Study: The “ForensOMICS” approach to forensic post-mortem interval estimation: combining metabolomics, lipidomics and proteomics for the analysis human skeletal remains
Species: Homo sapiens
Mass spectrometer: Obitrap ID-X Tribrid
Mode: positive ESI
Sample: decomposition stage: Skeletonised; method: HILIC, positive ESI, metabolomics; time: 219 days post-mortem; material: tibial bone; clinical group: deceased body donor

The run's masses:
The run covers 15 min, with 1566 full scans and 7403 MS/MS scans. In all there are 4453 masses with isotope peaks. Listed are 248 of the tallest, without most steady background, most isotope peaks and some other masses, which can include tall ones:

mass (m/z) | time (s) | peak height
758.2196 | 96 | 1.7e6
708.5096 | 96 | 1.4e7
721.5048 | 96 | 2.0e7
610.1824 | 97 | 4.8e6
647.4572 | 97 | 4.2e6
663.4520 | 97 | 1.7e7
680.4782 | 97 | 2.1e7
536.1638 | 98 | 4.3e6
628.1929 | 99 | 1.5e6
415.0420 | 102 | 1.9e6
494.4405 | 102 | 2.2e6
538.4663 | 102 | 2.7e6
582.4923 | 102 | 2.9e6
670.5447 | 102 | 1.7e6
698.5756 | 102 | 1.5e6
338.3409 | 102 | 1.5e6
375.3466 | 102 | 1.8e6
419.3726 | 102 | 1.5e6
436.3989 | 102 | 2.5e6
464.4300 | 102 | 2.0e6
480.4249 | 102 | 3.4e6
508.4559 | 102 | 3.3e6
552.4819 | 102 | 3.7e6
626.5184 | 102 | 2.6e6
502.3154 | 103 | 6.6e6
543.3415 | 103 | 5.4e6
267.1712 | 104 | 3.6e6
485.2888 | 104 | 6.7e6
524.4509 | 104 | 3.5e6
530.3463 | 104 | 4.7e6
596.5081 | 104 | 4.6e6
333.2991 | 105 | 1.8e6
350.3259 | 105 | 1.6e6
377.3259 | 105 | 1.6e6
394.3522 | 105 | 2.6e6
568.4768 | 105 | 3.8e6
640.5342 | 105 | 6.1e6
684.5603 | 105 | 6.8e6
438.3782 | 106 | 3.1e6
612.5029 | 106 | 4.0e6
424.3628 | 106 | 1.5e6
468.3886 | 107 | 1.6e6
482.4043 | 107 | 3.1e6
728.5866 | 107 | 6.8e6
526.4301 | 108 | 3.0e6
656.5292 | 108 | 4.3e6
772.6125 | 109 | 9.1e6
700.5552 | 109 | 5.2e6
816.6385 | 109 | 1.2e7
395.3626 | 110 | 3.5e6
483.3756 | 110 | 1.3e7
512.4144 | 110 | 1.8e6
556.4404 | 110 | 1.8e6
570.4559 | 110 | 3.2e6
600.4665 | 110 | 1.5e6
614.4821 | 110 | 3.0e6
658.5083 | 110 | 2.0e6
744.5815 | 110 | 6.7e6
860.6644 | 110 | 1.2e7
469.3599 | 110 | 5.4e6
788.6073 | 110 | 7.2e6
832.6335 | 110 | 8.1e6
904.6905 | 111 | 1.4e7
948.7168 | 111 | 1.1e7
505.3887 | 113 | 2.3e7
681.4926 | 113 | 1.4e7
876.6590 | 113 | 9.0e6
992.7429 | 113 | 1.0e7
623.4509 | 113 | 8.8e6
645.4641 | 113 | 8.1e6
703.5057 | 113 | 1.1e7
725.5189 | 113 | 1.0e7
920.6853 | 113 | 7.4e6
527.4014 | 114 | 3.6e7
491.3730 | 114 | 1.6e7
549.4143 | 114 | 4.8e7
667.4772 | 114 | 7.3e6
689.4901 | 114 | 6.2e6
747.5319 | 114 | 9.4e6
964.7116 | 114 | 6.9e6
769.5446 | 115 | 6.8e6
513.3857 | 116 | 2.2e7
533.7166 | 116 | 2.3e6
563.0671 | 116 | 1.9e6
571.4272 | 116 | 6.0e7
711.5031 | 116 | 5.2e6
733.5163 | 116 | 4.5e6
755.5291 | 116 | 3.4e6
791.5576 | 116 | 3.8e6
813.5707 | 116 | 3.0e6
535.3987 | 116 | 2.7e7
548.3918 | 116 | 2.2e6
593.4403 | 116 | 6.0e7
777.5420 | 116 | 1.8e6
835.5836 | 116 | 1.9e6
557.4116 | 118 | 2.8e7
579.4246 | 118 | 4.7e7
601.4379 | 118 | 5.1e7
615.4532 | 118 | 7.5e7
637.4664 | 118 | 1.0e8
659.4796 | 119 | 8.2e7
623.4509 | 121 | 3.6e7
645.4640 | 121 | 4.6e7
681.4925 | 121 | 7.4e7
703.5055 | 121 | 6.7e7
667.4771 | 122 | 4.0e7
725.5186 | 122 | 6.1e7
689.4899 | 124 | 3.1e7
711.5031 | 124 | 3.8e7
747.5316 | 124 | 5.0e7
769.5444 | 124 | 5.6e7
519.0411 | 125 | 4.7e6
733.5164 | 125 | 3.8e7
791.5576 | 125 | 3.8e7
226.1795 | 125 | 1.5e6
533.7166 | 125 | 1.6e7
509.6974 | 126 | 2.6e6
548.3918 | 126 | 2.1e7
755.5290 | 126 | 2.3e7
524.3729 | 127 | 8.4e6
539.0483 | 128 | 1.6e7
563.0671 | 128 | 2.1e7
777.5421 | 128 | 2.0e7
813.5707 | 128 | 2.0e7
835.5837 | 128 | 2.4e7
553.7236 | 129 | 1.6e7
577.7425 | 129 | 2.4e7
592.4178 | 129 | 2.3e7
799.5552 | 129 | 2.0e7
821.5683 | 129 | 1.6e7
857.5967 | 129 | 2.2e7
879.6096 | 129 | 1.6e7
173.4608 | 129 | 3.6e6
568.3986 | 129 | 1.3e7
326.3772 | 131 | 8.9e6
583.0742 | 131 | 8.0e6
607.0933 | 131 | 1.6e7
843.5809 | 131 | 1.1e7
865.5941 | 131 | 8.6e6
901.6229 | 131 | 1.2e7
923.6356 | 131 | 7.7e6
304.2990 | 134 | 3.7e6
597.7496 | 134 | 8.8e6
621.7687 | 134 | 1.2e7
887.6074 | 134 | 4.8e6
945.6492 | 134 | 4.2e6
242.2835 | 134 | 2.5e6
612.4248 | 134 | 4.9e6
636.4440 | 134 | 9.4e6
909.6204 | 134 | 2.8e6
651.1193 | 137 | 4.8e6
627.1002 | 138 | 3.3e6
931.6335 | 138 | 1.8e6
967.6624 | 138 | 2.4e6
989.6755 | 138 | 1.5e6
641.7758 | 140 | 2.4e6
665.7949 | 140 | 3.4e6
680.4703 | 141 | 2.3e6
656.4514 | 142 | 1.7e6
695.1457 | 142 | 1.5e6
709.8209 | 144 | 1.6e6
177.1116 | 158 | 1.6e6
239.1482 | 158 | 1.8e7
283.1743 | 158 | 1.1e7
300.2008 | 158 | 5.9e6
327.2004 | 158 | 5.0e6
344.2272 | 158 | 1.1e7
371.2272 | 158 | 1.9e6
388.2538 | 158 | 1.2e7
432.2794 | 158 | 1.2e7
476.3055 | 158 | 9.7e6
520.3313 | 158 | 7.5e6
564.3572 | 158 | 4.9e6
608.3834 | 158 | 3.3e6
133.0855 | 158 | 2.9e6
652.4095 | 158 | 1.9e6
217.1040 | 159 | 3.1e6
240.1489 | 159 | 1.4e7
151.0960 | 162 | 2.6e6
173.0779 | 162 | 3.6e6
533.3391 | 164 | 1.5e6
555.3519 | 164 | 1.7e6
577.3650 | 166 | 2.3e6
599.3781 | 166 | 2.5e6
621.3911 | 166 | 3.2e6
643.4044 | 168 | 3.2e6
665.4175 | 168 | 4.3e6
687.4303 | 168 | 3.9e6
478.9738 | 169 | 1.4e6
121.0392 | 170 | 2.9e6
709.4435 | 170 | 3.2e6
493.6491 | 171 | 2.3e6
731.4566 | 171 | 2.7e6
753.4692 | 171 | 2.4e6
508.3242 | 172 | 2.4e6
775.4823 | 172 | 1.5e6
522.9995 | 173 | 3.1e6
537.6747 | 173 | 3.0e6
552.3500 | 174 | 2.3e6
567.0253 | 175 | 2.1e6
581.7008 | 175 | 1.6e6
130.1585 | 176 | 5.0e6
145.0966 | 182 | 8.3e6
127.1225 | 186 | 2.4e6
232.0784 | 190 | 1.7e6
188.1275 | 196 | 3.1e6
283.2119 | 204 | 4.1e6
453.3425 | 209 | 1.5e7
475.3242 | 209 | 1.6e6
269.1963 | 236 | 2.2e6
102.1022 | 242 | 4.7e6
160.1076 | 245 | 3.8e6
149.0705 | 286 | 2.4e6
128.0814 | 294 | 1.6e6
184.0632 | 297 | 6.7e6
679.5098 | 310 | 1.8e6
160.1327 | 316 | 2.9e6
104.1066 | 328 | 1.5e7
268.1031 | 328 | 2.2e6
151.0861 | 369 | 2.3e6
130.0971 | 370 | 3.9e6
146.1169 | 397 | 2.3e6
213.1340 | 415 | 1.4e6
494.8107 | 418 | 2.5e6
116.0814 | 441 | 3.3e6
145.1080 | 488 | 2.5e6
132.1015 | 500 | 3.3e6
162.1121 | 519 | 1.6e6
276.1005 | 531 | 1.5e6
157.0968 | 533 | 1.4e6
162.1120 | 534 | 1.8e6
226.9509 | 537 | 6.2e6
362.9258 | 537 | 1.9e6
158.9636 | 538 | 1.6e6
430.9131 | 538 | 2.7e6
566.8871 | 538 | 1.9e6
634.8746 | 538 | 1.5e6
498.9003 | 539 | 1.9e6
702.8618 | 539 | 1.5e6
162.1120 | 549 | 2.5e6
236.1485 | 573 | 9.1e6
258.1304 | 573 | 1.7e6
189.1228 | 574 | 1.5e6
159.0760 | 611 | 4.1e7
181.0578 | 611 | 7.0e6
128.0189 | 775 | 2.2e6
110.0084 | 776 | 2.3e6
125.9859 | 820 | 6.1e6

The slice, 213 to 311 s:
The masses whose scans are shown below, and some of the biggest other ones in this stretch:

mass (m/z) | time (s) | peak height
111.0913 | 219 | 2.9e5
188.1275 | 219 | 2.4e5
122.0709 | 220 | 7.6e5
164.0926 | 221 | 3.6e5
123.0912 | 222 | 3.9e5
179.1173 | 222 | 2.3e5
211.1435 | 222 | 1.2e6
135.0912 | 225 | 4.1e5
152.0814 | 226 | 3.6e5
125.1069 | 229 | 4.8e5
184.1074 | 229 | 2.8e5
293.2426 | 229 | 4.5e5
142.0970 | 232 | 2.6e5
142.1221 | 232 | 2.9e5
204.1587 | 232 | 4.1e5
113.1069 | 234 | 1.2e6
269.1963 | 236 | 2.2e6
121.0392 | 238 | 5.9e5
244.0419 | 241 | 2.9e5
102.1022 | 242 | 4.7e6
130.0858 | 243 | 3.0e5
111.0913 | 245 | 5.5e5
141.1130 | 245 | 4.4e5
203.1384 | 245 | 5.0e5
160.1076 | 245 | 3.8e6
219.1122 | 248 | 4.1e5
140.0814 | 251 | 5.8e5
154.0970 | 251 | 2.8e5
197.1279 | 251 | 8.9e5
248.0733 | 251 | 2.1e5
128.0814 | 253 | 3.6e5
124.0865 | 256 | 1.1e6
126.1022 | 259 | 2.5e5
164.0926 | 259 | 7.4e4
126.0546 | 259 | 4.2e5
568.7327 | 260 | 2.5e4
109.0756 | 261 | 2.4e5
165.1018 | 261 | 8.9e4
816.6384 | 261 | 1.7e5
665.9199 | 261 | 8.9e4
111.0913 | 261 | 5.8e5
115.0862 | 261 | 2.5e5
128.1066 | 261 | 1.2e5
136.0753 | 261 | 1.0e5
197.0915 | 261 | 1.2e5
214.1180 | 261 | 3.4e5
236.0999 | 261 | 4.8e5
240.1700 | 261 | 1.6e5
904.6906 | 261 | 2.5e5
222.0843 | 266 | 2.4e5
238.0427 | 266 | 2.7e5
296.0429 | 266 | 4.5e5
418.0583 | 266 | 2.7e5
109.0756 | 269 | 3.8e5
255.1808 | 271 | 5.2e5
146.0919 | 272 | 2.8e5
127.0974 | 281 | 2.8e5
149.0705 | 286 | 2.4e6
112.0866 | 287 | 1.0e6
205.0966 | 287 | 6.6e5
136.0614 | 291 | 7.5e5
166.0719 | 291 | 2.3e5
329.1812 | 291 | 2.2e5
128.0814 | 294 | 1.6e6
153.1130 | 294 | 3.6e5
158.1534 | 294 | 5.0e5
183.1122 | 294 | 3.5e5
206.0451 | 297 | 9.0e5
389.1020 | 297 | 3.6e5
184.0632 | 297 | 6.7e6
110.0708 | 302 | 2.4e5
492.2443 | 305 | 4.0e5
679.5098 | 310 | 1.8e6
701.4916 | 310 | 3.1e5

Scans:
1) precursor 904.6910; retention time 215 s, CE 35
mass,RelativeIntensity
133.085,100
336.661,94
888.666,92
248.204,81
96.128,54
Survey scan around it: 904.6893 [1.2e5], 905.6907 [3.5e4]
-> Best ion formula, uncertain: C46H98NO15+. This scan alone may not settle the call. Much of the strong signal is not assigned to this ion.

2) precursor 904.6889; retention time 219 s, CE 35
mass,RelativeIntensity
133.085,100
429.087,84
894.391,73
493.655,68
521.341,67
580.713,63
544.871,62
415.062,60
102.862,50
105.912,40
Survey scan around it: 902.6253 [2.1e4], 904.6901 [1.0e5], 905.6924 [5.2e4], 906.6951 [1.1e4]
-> Best ion formula, uncertain: C46H98NO15+. This scan alone may not settle the call.

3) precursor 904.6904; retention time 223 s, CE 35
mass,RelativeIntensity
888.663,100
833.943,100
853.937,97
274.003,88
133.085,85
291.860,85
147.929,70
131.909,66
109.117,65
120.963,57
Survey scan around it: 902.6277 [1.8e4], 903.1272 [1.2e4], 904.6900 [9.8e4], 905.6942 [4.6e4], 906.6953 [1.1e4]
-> Best ion formula, uncertain: C46H98NO15+. This scan alone may not settle the call. Much of the strong signal is not assigned to this ion.

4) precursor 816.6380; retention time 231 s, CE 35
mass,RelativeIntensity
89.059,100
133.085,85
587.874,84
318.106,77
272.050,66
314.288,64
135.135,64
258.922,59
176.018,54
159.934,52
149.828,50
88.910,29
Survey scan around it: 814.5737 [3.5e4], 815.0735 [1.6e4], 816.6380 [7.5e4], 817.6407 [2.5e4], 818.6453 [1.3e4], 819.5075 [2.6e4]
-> Best ion formula, uncertain: C42H90NO13+. Much of the strong signal is not assigned to this ion.

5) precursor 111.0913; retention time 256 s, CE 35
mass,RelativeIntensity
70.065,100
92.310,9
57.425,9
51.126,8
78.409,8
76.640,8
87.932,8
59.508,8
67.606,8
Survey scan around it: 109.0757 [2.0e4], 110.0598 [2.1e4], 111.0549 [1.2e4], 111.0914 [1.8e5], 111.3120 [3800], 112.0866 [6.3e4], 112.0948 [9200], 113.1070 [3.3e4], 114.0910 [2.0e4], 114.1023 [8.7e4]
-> Ion formula C6H11N2+; adduct and structure open. This scan alone may not settle the call. Confidence 0.97.
Peak assignments:
70.065 = C4H8N+ (C2H3N lost)

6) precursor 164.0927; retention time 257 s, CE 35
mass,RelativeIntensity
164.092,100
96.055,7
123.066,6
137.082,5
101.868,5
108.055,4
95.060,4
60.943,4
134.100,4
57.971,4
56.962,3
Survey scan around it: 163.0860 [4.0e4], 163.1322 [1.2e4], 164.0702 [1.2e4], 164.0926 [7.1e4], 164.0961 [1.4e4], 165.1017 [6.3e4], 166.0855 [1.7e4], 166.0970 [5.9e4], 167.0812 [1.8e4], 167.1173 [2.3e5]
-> Ion formula C7H10N5+; adduct and structure open. Confidence 0.99.
Peak assignments:
164.092 = C7H10N5+ (precursor)
137.082 = C6H9N4+ (HCN lost)
123.066 = C5H7N4+ (C2H3N lost)
108.055 = C5H6N3+ (C2H4N2 lost)
96.055 = C4H6N3+ (C3H4N2 lost)
95.060 = C5H7N2+ (C2H3N3 lost)

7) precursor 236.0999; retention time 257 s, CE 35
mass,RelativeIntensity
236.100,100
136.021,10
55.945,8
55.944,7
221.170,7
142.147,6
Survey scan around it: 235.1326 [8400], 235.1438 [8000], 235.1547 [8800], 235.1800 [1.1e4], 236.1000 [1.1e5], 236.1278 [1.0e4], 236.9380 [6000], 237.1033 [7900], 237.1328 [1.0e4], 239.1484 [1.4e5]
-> Best ion formula, uncertain: C9H15N3NaO3+. Another ion of the same compound would help confirm this.

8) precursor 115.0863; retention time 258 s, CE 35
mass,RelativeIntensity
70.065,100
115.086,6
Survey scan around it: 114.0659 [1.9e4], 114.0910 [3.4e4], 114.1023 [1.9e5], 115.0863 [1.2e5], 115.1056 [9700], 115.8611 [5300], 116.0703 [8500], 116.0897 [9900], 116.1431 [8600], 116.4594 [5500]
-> Ion C5H11N2O+, likely [M+H]+ of C5H10N2O; structure open. This scan alone may not settle the call. Confidence 0.72.
Possible structures for C5H10N2O [M+H]+ (probability):
prolinamide, NC(=O)C1CCCN1 0.10
3-aminopiperidin-2-one, NC1CCCNC1=O 0.04
other 0.86
Peak assignments:
115.086 = C5H11N2O+ (precursor)
70.065 = C4H8N+ (CH3NO lost)

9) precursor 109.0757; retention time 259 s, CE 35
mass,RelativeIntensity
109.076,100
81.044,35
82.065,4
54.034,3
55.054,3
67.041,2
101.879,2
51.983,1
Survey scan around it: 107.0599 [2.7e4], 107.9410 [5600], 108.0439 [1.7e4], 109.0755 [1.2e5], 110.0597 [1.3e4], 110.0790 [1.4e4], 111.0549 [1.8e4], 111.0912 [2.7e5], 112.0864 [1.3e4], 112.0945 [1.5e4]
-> Ion formula C6H9N2+; adduct and structure open. Confidence 1.00.
Peak assignments:
109.076 = C6H9N2+ (precursor)
82.065 = C5H8N+ (HCN lost)
81.044 = C4H5N2+ (C2H4 lost)
55.054 = C4H7+ (C2H2N2 lost)
54.034 = C3H4N+ (C3H5N lost)

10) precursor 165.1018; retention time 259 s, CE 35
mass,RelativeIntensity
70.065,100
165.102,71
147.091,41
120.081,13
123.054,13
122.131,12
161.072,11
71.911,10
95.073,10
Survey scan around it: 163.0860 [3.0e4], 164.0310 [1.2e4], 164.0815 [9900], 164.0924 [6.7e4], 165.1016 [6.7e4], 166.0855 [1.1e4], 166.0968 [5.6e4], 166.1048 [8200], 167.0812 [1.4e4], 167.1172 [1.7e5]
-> Ion formula C9H13N2O+; adduct and structure open. Confidence 1.00.
Possible structures for C9H12N2O [M+H]+ (probability):
2-(1H-pyrrol-2-yl)pyrrolidine-1-carbaldehyde, O=CN1CCCC1c1ccc[nH]1 0.20
pyrrolidin-2-yl(1H-pyrrol-2-yl)methanone, O=C(c1ccc[nH]1)C1CCCN1 0.11
other 0.69
Peak assignments:
165.102 = C9H13N2O+ (precursor)
147.091 = C9H11N2+ (H2O lost)
123.054 = C6H7N2O+ (C3H6 lost)
120.081 = C8H10N+ (CH3NO lost)
70.065 = C4H8N+ (C5H5NO lost)

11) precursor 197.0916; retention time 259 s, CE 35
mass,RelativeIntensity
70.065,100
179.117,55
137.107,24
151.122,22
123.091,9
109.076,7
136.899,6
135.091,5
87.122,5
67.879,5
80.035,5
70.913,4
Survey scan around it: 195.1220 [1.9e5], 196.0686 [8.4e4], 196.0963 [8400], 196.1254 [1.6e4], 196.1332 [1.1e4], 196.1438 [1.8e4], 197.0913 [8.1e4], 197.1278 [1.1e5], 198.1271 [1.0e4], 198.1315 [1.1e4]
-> Best ion formula, uncertain: C9H13N2O3+. Confidence 0.71. The spectrum may be mixed.
Peak assignments:
135.091 = C8H11N2+ (CH2O3 lost)
123.091 = C7H11N2+ (C2H2O3 lost)
109.076 = C6H9N2+ (C3H4O3 lost)
80.035 = CH6NO3+
70.065 = C4H8N+

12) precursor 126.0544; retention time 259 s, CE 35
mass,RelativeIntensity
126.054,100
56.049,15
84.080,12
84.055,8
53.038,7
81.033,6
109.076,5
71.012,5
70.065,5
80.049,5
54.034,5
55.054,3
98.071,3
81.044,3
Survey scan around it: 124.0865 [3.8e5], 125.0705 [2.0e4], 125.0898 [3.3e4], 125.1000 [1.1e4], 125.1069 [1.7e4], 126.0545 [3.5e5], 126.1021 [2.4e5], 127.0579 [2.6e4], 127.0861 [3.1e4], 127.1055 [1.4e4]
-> Ion C6H8NO2+, likely [M+H]+ of C6H7NO2; structure open. Confidence 0.93.
Possible structures for C6H7NO2 [M+H]+ (probability):
2-methyl-4H-1,4-oxazepin-5-one, CC1=CNC(=O)C=CO1 0.06
Cc1occc(=O)c1N (in silico) 0.04
Cc1c(N)occc1=O (in silico) 0.03
other 0.87
Peak assignments:
126.054 = C6H8NO2+ (precursor)
81.033 = C5H5O+ (CH3NO lost)
80.049 = C5H6N+ (CH2O2 lost)
71.012 = C3H3O2+ (C3H5N lost)
70.065 = C4H8N+ (C2O2 lost)
56.049 = C3H6N+ (C3H2O2 lost)
55.054 = C4H7+ (C2HNO2 lost)
54.034 = C3H4N+ (C3H4O2 lost)
53.038 = C4H5+ (C2H3NO2 lost)

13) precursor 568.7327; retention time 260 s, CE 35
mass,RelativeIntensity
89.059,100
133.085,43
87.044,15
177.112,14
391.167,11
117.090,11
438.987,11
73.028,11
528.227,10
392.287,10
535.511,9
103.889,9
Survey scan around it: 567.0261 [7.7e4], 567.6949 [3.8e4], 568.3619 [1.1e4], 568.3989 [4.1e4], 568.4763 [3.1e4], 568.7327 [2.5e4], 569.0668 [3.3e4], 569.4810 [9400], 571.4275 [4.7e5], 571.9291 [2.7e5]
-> No formula scored well. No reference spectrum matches. The spectrum may be mixed.

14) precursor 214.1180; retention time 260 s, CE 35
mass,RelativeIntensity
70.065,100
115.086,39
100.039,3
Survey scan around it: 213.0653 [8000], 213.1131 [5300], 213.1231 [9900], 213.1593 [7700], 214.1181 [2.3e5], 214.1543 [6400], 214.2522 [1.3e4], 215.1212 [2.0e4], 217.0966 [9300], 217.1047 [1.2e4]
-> Ion C9H16N3O3+, likely [M+H]+ of C9H15N3O3; structure open. Confidence 0.99. Class: Carboxylic acids and derivatives.
Possible structures for C9H15N3O3 [M+H]+ (probability):
1-(2-acetamidoacetyl)pyrrolidine-2-carboxamide, CC(=O)NCC(=O)N1CCCC1C(N)=O 0.46
other 0.54
Peak assignments:
115.086 = C5H11N2O+ (C4H5NO2 lost)
70.065 = C4H8N+

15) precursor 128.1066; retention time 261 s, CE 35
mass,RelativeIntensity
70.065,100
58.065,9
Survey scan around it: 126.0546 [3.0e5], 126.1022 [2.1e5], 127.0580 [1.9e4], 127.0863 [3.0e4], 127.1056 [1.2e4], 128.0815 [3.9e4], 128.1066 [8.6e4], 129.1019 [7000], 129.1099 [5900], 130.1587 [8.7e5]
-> Ion C7H14NO+, likely [M+H]+ of C7H13NO; structure open. Confidence 0.73.
Possible structures for C7H13NO [M+H]+ (probability):
4-(azetidin-1-yl)butan-2-one, CC(=O)CCN1CCC1 0.16
other 0.84
Peak assignments:
70.065 = C4H8N+ (C3H6O lost)
58.065 = C3H8N+ (C4H6O lost)

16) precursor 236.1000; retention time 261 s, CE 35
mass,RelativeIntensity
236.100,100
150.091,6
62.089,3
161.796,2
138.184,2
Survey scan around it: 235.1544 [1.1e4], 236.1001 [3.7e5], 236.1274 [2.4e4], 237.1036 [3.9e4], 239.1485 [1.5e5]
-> Comes out with scan 14, and together they fit one molecule, C9H15N3O3, as [M+H]+ there and [M+Na]+ here. That would make the ion C9H15N3NaO3+.

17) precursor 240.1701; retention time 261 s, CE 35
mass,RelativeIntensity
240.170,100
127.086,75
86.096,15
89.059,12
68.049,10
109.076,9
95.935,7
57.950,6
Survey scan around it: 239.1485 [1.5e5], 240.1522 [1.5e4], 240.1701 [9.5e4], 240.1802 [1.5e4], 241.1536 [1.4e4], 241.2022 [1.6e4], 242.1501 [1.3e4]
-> Ion formula C12H22N3O2+; adduct and structure open. Confidence 0.99.
Peak assignments:
240.170 = C12H22N3O2+ (precursor)
127.086 = C6H11N2O+
109.076 = C6H9N2+
86.096 = C5H12N+
68.049 = C4H6N+

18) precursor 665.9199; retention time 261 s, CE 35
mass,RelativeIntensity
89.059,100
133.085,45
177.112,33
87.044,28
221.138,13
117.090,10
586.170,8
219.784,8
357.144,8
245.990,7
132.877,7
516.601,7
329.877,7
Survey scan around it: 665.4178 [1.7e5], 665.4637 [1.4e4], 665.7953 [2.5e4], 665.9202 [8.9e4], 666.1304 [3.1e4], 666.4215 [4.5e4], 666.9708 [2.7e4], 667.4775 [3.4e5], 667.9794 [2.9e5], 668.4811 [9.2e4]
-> No formula scored well. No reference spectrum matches. The spectrum may be mixed.

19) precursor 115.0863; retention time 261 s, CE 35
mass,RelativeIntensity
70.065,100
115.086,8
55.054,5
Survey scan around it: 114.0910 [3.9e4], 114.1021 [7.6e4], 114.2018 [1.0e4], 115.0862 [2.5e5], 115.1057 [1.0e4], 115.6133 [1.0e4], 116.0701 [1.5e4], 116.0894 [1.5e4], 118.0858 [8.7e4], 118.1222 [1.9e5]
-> Ion formula C5H11N2O+; adduct and structure open. May be an in-source fragment. Confidence 1.00.
Peak assignments:
115.086 = C5H11N2O+ (precursor)
70.065 = C4H8N+ (CH3NO lost)
55.054 = C4H7+ (CH4N2O lost)

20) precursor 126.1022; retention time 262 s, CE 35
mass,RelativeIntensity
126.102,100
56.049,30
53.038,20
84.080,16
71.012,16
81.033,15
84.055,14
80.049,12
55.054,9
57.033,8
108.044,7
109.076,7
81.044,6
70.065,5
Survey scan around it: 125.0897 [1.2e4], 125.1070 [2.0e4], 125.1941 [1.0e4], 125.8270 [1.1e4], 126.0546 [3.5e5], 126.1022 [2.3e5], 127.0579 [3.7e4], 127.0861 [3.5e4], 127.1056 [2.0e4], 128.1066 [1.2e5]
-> Ion C6H12N3+, likely [M+H]+ of C6H11N3; structure open. Confidence 0.86. The spectrum may be mixed.
Peak assignments:
126.102 = C6H12N3+ (precursor)
109.076 = C6H9N2+ (NH3 lost)
84.080 = C5H10N+ (CH2N2 lost)
84.055 = C3H6N3+ (C3H6 lost)
81.044 = C4H5N2+ (C2H7N lost)
80.049 = C5H6N+ (CH6N2 lost)
70.065 = C4H8N+ (C2H4N2 lost)
56.049 = C3H6N+ (C3H6N2 lost)
55.054 = C4H7+ (C2H5N3 lost)
53.038 = C4H5+ (C2H7N3 lost)

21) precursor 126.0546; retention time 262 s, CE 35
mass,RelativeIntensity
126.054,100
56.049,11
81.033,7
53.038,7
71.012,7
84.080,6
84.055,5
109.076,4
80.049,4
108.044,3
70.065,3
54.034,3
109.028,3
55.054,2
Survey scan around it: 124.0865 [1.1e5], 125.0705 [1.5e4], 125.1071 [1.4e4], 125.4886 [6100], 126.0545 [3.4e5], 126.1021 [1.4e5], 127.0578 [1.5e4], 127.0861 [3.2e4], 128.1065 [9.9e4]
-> Ion formula C6H8NO2+; adduct and structure open. Confidence 1.00.
Peak assignments:
126.054 = C6H8NO2+ (precursor)
109.028 = C6H5O2+ (NH3 lost)
108.044 = C6H6NO+ (H2O lost)
81.033 = C5H5O+ (CH3NO lost)
80.049 = C5H6N+ (CH2O2 lost)
71.012 = C3H3O2+ (C3H5N lost)
70.065 = C4H8N+ (C2O2 lost)
56.049 = C3H6N+ (C3H2O2 lost)
55.054 = C4H7+ (C2HNO2 lost)
54.034 = C3H4N+ (C3H4O2 lost)
53.038 = C4H5+ (C2H3NO2 lost)

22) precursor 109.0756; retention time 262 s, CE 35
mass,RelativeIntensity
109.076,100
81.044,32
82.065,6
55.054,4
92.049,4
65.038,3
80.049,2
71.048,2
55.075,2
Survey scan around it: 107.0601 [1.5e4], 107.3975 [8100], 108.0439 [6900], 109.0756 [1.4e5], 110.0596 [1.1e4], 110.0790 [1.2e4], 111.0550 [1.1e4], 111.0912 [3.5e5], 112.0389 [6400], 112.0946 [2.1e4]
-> Comes out with scan 17, whose fragments include this mass, so it may be a piece formed before the scan. From this scan alone: Ion formula C6H9N2+; adduct and structure open. Confidence 1.00.
Peak assignments:
109.076 = C6H9N2+ (precursor)
92.049 = C6H6N+ (NH3 lost)
82.065 = C5H8N+ (HCN lost)
81.044 = C4H5N2+ (C2H4 lost)
80.049 = C5H6N+ (CH3N lost)
65.038 = C5H5+ (CH4N2 lost)
55.054 = C4H7+ (C2H2N2 lost)

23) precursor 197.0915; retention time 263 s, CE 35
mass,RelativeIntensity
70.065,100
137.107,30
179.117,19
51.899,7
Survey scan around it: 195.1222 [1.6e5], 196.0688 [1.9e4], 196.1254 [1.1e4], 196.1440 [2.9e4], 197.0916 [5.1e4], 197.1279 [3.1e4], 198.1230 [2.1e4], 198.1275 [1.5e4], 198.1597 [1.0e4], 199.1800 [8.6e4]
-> Ion C9H13N2O3+, likely [M+H]+ of C9H12N2O3; structure open. Confidence 0.72.
Peak assignments:
70.065 = C4H8N+

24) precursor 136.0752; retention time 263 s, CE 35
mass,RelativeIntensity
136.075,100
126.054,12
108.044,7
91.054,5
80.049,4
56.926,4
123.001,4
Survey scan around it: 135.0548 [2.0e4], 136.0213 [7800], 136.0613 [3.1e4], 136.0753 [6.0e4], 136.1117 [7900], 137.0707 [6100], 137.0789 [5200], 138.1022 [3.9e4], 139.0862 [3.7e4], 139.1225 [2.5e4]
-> Ion formula C8H10NO+; adduct and structure open.

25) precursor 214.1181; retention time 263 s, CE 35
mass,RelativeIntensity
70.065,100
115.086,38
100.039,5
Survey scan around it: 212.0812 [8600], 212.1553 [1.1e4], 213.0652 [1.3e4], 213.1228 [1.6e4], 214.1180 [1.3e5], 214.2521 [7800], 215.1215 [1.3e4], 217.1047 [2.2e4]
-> Ion C9H16N3O3+, likely [M+H]+ of C9H15N3O3; structure open. Confidence 0.99. Class: Carboxylic acids and derivatives.
Possible structures for C9H15N3O3 [M+H]+ (probability):
1-(2-acetamidoacetyl)pyrrolidine-2-carboxamide, CC(=O)NCC(=O)N1CCCC1C(N)=O 0.46
other 0.54
Peak assignments:
115.086 = C5H11N2O+ (C4H5NO2 lost)
100.039 = C4H6NO2+
70.065 = C4H8N+

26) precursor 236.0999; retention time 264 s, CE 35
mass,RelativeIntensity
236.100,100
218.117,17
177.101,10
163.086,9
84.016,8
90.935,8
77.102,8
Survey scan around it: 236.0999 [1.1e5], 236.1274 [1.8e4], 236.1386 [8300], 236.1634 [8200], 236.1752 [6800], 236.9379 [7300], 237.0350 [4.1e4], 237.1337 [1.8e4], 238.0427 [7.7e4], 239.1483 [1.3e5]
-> Comes out with scan 14, and the two masses fit one molecule, C9H15N3O3, as [M+H]+ there and [M+Na]+ here. That would make the ion C9H15N3NaO3+.

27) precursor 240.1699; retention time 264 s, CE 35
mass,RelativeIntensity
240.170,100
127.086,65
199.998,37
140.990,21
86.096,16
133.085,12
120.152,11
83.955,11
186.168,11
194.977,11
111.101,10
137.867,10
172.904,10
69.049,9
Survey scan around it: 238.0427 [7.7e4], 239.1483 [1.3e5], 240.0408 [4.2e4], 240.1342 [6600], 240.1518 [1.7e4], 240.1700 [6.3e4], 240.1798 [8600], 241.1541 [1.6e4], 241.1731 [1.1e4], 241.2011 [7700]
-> Ion formula C12H22N3O2+; adduct and structure open. This scan alone may not settle the call. The spectrum may be mixed.

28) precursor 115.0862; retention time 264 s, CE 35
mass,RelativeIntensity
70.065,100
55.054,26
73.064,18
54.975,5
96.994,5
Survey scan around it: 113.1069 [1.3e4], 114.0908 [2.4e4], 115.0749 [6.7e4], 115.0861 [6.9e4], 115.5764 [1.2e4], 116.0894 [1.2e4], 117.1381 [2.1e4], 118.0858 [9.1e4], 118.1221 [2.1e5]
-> Losses from the precursor: CH3NO to 70.065. No formula scored well. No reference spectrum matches. The spectrum may be mixed.

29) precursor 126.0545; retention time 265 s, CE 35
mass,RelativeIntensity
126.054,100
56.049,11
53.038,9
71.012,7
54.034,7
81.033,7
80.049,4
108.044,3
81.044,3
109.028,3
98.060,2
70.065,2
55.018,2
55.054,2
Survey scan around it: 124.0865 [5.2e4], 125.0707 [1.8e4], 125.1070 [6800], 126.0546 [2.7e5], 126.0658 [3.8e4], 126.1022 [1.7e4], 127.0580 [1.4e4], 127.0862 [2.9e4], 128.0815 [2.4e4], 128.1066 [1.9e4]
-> Ion formula C6H8NO2+; adduct and structure open. Confidence 1.00.
Peak assignments:
126.054 = C6H8NO2+ (precursor)
109.028 = C6H5O2+ (NH3 lost)
108.044 = C6H6NO+ (H2O lost)
98.060 = C5H8NO+ (CO lost)
81.033 = C5H5O+ (CH3NO lost)
80.049 = C5H6N+ (CH2O2 lost)
71.012 = C3H3O2+ (C3H5N lost)
70.065 = C4H8N+ (C2O2 lost)
56.049 = C3H6N+ (C3H2O2 lost)
55.054 = C4H7+ (C2HNO2 lost)
55.018 = C3H3O+ (C3H5NO lost)
54.034 = C3H4N+ (C3H4O2 lost)
53.038 = C4H5+ (C2H3NO2 lost)

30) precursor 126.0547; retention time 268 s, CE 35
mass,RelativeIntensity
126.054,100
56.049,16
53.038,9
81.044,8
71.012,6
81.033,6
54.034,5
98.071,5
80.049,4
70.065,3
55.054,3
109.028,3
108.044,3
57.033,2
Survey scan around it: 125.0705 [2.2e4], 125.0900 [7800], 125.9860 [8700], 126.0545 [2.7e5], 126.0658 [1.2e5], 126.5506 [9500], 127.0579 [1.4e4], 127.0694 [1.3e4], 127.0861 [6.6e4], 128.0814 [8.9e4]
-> Ion C6H8NO2+, likely [M+H]+ of C6H7NO2; structure open. Confidence 0.97.
Possible structures for C6H7NO2 [M+H]+ (probability):
2-methyl-4H-1,4-oxazepin-5-one, CC1=CNC(=O)C=CO1 0.06
Cc1occc(=O)c1N (in silico) 0.04
Cc1c(N)occc1=O (in silico) 0.03
other 0.87
Peak assignments:
126.054 = C6H8NO2+ (precursor)
109.028 = C6H5O2+ (NH3 lost)
108.044 = C6H6NO+ (H2O lost)
81.033 = C5H5O+ (CH3NO lost)
80.049 = C5H6N+ (CH2O2 lost)
71.012 = C3H3O2+ (C3H5N lost)
70.065 = C4H8N+ (C2O2 lost)
57.033 = C3H5O+ (C3H3NO lost)
56.049 = C3H6N+ (C3H2O2 lost)
55.054 = C4H7+ (C2HNO2 lost)
54.034 = C3H4N+ (C3H4O2 lost)
53.038 = C4H5+ (C2H3NO2 lost)

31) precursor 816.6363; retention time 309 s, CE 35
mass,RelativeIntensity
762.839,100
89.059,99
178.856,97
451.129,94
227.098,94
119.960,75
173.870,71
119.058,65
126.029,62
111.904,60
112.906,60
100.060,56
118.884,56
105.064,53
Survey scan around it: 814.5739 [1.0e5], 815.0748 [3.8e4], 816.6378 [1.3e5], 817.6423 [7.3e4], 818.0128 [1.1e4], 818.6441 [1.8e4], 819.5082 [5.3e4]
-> Ion formula C42H90NO13+; adduct and structure open. This scan alone may not settle the call. Much of the strong signal is not assigned to this ion.

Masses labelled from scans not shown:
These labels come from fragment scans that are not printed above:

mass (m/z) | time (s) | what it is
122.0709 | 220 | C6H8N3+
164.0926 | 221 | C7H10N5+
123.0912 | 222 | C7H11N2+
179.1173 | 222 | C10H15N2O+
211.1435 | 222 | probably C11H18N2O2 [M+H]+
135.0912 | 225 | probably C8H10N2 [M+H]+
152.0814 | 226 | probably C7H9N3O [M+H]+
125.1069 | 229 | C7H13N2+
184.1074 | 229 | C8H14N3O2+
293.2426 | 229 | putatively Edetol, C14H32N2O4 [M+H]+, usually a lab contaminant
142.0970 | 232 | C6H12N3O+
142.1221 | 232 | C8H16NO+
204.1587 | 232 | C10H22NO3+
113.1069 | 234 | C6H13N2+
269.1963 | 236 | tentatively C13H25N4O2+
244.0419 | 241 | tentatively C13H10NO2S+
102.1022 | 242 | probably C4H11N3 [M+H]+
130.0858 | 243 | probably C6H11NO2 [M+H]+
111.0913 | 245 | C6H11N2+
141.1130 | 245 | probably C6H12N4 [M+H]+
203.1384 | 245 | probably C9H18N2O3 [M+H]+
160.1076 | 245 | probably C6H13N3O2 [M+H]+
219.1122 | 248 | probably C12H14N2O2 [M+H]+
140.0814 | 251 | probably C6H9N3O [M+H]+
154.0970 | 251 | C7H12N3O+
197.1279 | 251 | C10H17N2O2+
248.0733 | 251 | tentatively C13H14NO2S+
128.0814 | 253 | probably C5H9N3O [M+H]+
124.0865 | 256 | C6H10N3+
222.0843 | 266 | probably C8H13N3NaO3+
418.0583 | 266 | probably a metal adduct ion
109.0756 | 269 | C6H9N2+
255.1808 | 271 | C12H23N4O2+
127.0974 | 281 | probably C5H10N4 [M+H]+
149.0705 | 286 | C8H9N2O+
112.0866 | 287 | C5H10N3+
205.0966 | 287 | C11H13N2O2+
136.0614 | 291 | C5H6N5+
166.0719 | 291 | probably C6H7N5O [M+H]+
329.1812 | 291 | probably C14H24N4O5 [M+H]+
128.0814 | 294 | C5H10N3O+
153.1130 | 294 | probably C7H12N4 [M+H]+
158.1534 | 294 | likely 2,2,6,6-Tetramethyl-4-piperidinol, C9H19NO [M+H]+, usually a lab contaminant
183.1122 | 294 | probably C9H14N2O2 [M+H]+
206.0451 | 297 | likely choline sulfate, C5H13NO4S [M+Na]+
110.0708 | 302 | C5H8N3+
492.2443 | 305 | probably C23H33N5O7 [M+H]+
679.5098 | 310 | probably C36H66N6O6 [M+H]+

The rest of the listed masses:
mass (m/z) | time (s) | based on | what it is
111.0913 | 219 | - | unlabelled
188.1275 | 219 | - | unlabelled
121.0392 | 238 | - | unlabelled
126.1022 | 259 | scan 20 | probably C6H11N3 [M+H]+ (the spectrum may be mixed)
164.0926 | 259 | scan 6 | C7H10N5+
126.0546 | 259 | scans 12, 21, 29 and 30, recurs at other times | probably C6H7NO2 [M+H]+ (perhaps background, or a peak's tail)
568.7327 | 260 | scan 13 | unlabelled
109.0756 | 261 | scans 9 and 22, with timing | C6H9N2+, probably an in-source fragment of the molecule that gives 240.1700 (C12H22N3O2+)
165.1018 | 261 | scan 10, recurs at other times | C9H13N2O+ (perhaps background, or a peak's tail)
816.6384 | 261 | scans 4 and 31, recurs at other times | tentatively C42H90NO13+ (the spectrum may be mixed) (perhaps background, or a peak's tail)
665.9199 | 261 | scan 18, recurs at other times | unlabelled (perhaps background, or a peak's tail)
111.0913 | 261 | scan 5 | probably C6H11N2+
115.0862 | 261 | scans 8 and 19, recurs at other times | probably C5H10N2O [M+H]+ (perhaps background, or a peak's tail)
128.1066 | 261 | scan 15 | probably C7H13NO [M+H]+
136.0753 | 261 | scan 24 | probably C8H10NO+
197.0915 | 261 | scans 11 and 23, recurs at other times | probably C9H12N2O3 [M+H]+ (perhaps background, or a peak's tail)
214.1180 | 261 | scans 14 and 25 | probably C9H15N3O3 [M+H]+
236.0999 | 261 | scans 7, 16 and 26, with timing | probably [M+Na]+ of the molecule that gives 214.1180 (C9H15N3O3)
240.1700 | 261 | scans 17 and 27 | C12H22N3O2+
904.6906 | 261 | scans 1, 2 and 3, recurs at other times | tentatively C46H98NO15+ (the spectrum may be mixed) (perhaps background, or a peak's tail)
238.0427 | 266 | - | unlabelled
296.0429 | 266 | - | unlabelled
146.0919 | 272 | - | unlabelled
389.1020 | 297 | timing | probably [2M+Na]+ of the molecule that gives 206.0451 (likely choline sulfate)
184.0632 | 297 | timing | probably [M+H]+ of the molecule that gives 206.0451 (likely choline sulfate)
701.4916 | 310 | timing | probably [M+Na]+ of the molecule that gives 679.5098 (C36H66N6O6)

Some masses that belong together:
- At 261 s, 2 masses probably come from one molecule, C9H15N3O3: 214.1180 [M+H]+ and 236.0999 [M+Na]+.
- At 297 s, 3 masses probably come from one molecule, likely choline sulfate (C5H13NO4S): 206.0451 [M+Na]+, 184.0632 [M+H]+ and 389.1020 [2M+Na]+.
- At 310 s, 2 masses probably come from one molecule, C36H66N6O6: 679.5098 [M+H]+ and 701.4916 [M+Na]+.